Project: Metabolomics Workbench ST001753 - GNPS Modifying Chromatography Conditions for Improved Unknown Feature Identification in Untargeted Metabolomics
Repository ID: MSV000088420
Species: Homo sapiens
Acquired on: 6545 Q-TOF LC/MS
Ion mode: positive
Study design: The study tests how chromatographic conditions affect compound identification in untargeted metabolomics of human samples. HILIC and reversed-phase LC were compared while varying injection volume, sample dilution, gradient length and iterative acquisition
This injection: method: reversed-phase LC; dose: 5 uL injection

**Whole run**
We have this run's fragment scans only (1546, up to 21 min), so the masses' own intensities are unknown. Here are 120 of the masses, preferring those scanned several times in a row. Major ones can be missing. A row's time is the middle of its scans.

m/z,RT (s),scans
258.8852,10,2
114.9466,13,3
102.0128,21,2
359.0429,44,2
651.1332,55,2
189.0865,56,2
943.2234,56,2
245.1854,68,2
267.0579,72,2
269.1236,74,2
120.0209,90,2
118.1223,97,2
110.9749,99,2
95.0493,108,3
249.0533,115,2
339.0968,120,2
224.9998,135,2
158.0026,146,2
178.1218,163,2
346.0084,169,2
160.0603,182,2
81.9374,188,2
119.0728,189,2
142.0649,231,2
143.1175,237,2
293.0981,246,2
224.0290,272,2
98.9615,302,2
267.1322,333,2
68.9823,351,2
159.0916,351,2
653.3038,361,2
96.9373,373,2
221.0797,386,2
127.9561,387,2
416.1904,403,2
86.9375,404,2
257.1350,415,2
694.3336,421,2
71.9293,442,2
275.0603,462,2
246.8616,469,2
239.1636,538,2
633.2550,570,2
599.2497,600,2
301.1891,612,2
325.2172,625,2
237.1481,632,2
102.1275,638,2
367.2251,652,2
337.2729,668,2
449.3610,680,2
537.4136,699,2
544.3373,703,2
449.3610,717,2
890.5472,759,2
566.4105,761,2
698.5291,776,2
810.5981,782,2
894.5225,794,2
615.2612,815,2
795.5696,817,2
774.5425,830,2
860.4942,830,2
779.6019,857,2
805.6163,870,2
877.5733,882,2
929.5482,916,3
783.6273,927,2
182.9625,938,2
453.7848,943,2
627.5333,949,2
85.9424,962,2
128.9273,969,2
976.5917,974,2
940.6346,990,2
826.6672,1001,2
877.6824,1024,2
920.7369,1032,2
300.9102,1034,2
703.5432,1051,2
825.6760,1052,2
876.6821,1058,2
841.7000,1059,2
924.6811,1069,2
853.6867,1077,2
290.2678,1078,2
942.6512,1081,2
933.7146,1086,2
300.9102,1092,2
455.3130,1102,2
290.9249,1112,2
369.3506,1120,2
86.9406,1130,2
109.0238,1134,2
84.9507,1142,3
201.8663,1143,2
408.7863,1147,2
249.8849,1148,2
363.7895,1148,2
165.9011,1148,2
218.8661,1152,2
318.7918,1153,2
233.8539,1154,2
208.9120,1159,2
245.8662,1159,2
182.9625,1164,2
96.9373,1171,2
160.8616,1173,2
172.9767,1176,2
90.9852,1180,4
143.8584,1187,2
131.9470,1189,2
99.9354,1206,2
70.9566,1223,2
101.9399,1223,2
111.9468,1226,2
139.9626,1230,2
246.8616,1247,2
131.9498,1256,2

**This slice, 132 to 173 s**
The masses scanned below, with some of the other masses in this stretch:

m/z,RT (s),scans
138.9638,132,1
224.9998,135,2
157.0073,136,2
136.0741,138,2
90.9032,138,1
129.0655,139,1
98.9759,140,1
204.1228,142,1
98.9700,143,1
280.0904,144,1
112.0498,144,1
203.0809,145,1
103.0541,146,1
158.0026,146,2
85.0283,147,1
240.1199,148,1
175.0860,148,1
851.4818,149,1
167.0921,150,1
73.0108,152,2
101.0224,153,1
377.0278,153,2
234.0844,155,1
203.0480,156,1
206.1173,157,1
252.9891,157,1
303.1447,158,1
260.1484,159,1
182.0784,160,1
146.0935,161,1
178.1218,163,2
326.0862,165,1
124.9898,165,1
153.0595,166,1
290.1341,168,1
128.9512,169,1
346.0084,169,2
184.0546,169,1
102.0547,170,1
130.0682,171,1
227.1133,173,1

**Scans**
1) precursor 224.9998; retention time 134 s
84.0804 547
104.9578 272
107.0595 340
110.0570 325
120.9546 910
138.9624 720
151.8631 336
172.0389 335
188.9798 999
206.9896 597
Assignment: Formula: undetermined. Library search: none.

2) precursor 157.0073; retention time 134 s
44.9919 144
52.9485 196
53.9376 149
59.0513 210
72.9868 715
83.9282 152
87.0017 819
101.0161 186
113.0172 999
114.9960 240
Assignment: Precursor loses C2H2O to 114.9960, CO2 to 113.0172. Formula: undetermined. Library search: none.

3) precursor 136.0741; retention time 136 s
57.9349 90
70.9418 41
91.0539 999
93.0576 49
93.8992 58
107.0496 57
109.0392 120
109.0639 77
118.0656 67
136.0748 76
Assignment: By mass alone: 91.0539 C7H7+. Formula: undetermined. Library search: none.

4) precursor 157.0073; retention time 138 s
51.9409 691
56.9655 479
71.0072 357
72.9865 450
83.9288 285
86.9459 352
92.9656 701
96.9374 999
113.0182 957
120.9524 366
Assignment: Precursor loses C3H2O3 to 71.0072. Formula: undetermined. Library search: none.

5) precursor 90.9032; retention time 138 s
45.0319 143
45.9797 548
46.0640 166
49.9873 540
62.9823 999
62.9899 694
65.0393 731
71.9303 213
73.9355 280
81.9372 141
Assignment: Reads as inorganic or metal-containing ion. Estimated probability 0.80.

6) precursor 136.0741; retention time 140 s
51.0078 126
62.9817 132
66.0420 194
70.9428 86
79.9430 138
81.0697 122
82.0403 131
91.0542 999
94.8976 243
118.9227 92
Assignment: By mass alone: 91.0542 C7H7+, 81.0697 C6H9+. Formula: undetermined. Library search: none.

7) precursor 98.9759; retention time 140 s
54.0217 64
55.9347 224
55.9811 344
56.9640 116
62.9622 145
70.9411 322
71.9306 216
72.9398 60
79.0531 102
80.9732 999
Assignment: Reads as inorganic or metal-containing ion. Estimated probability 0.80.

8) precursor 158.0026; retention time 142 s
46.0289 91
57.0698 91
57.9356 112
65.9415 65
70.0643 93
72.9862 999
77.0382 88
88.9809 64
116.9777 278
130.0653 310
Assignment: Reads as inorganic or metal-containing ion. Estimated probability 0.80.

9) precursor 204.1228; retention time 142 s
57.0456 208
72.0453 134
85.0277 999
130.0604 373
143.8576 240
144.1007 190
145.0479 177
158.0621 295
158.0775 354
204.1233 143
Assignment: The ion is C9H18NO4+.

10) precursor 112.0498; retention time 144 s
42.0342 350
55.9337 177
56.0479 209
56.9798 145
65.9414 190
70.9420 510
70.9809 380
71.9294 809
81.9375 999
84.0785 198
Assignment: Best ion formula, uncertain: C4H6N3O+. This spectrum alone may not be enough to confirm it. Much of the strong signal is not assigned to this ion.

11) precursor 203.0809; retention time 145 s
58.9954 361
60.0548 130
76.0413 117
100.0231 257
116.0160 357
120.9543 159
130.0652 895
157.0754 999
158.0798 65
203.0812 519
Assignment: Best ion formula, uncertain: C11H11N2O2+. Estimated probability 0.60.
Annotated peaks: m/z 203.0812 precursor; m/z 157.0754 C10H9N2+; m/z 130.0652 C9H8N+

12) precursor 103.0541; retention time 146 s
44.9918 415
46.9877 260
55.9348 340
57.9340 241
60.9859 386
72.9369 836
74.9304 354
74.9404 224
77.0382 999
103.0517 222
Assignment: Best ion formula, uncertain: C8H7+. This spectrum alone may not be enough to confirm it. Much of the strong signal is not assigned to this ion.

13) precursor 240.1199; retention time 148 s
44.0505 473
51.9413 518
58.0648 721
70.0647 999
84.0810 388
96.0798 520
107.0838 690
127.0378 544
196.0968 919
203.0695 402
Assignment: By mass alone: 96.0798 C6H10N+, 84.0810 C5H10N+, 70.0647 C4H8N+, 58.0648 C3H8N+. Formula: undetermined. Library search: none.

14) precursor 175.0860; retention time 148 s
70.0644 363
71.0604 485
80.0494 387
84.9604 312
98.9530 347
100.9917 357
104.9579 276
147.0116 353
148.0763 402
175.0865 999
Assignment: By mass alone: 80.0494 C5H6N+, 71.0604 C3H7N2+. Formula: undetermined. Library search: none.

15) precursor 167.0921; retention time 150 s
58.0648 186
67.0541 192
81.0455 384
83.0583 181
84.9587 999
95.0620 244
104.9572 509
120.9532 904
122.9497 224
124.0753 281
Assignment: By mass alone: 81.0455 C4H5N2+, 58.0648 C3H8N+. Formula: undetermined. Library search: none.

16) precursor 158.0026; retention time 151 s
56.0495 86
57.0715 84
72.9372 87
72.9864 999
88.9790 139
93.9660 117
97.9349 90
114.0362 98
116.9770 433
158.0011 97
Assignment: Reads as inorganic or metal-containing ion. Estimated probability 0.80.

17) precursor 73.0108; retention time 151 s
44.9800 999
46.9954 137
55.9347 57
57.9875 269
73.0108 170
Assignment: Best ion formula, uncertain: C3H5S+. May be an in-source fragment. Estimated probability 0.70.
Annotated peaks: m/z 73.0108 precursor; m/z 46.9954 CH3S+; m/z 44.9800 CHS+

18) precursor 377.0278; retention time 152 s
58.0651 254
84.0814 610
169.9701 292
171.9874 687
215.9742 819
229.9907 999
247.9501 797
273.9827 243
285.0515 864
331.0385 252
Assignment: By mass alone: 84.0814 C5H10N+, 58.0651 C3H8N+. Formula: undetermined. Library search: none.

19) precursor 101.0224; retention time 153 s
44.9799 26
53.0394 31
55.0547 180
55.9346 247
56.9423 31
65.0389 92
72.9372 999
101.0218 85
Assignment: Formula: undetermined. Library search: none.

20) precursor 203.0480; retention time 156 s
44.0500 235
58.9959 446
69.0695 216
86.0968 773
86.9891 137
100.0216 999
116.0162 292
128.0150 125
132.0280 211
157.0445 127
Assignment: Ion C7H11N2O3S+, likely [M+H]+ of C7H10N2O3S; structure open. Estimated probability 0.72.
Annotated peaks: m/z 128.0150 C5H6NOS+; m/z 116.0162 C4H6NOS+; m/z 100.0216 C4H6NS+; m/z 86.9891 C3H3OS+; m/z 69.0695 C5H9+; m/z 44.0500 C2H6N+

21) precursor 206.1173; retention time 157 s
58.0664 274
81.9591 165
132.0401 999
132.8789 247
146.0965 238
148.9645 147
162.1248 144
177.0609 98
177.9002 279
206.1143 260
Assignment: Best ion formula, uncertain: C12H16NO2+. Much of the strong signal is not assigned to this ion.

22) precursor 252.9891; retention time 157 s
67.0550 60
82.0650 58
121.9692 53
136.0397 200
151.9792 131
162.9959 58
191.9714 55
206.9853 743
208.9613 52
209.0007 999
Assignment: Formula: undetermined. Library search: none.

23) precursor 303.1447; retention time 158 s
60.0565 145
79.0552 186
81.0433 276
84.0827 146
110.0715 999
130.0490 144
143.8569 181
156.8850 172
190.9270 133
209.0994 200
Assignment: By mass alone: 130.0490 C5H8NO3+. Formula: undetermined. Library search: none.

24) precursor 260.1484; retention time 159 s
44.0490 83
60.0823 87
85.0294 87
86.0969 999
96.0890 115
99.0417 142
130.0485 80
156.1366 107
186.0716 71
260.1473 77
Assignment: The ion is C12H22NO5+. Estimated probability 0.93.
Annotated peaks: m/z 260.1473 precursor; m/z 156.1366 C9H18NO+; m/z 130.0485 C5H8NO3+; m/z 86.0969 C5H12N+; m/z 44.0490 C2H6N+

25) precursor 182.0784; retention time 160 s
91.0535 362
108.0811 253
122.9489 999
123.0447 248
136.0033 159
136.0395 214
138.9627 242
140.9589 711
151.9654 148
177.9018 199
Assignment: Formula: undetermined. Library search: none.

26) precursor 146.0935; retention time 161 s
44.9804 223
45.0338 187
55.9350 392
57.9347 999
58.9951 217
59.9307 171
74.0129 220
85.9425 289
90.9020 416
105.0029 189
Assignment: By mass alone: 45.0338 C2H5O+. Formula: undetermined. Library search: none.

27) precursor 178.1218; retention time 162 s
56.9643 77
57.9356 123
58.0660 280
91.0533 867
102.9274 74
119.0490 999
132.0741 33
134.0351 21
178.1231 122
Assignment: The ion is C11H16NO+. Estimated probability 0.92.
Annotated peaks: m/z 178.1231 precursor; m/z 119.0490 C8H7O+; m/z 91.0533 C7H7+

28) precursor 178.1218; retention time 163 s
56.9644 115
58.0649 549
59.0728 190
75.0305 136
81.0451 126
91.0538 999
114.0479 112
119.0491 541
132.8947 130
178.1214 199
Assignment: Ion C11H16NO+, likely [M+H]+ of C11H15NO; structure open. A better scan would help confirm this. Estimated probability 0.76.
Annotated peaks: m/z 178.1214 precursor; m/z 119.0491 C8H7O+; m/z 91.0538 C7H7+; m/z 58.0649 C3H8N+

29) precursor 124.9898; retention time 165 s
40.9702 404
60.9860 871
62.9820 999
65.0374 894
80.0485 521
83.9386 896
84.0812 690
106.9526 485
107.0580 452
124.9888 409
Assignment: Formula: undetermined. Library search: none.

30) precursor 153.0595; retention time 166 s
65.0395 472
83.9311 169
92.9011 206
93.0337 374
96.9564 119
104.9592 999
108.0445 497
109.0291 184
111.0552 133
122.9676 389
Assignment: Formula: undetermined. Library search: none.

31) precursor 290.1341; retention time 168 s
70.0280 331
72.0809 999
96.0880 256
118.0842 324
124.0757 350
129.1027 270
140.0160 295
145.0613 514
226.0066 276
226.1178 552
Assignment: Precursor loses CH2O2 + H2O to 226.1178. By mass alone: 124.0757 C7H10NO+, 72.0809 C4H10N+, 70.0280 C3H4NO+. Formula: undetermined. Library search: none.

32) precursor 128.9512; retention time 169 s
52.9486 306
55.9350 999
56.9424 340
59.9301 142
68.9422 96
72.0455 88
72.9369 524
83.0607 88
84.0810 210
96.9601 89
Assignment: Reads as inorganic or metal-containing ion. Estimated probability 0.80.

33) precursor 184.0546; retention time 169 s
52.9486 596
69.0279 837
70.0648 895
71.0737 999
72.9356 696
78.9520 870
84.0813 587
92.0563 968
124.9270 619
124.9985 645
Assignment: By mass alone: 84.0813 C5H10N+, 70.0648 C4H8N+. Formula: undetermined. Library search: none.

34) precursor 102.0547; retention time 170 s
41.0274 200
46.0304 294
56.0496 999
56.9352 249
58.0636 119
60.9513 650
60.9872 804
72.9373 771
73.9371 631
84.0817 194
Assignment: Ion C4H8NO2+, likely [M+H]+ of C4H7NO2; structure open. Much of the strong signal is not assigned to this ion.

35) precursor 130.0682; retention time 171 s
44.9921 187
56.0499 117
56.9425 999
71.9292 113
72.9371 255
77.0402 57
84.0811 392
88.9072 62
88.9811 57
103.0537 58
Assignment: By mass alone: 84.0811 C5H10N+, 56.0499 C3H6N+. Formula: undetermined. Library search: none.

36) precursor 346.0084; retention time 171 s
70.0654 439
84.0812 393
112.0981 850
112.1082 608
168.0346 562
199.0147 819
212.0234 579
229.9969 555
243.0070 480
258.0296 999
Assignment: By mass alone: 84.0812 C5H10N+, 70.0654 C4H8N+. Formula: undetermined. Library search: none.

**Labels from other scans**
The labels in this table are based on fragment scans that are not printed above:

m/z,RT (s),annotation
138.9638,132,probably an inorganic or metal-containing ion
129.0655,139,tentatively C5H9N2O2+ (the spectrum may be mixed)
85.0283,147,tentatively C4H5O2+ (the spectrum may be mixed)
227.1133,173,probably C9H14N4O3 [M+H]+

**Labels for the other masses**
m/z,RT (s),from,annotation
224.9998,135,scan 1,unassigned
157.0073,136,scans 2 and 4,unassigned
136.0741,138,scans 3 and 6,unassigned
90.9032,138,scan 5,probably an inorganic or metal-containing ion
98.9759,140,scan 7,probably an inorganic or metal-containing ion
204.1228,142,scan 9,probably C9H18NO4+
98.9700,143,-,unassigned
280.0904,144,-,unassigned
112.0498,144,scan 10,tentatively C4H6N3O+ (the spectrum may be mixed)
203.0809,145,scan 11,tentatively C11H11N2O2+
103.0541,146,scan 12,tentatively C8H7+ (the spectrum may be mixed)
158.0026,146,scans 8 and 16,probably an inorganic or metal-containing ion
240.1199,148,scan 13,unassigned
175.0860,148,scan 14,unassigned
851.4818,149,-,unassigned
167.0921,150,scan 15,unassigned
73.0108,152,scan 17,tentatively C3H5S+
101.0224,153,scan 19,unassigned
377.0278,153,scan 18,unassigned
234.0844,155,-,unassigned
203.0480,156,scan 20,probably C7H10N2O3S [M+H]+
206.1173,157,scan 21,tentatively C12H16NO2+ (the spectrum may be mixed)
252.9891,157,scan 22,unassigned
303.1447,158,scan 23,unassigned
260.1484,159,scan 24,C12H22NO5+
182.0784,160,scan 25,unassigned
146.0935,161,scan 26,unassigned
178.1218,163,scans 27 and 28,probably C11H15NO [M+H]+
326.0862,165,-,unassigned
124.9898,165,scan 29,unassigned
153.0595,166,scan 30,unassigned
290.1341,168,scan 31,unassigned
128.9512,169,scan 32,probably an inorganic or metal-containing ion
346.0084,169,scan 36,unassigned
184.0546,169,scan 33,unassigned
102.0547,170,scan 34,probably C4H7NO2 [M+H]+ (the spectrum may be mixed)
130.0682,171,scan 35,unassigned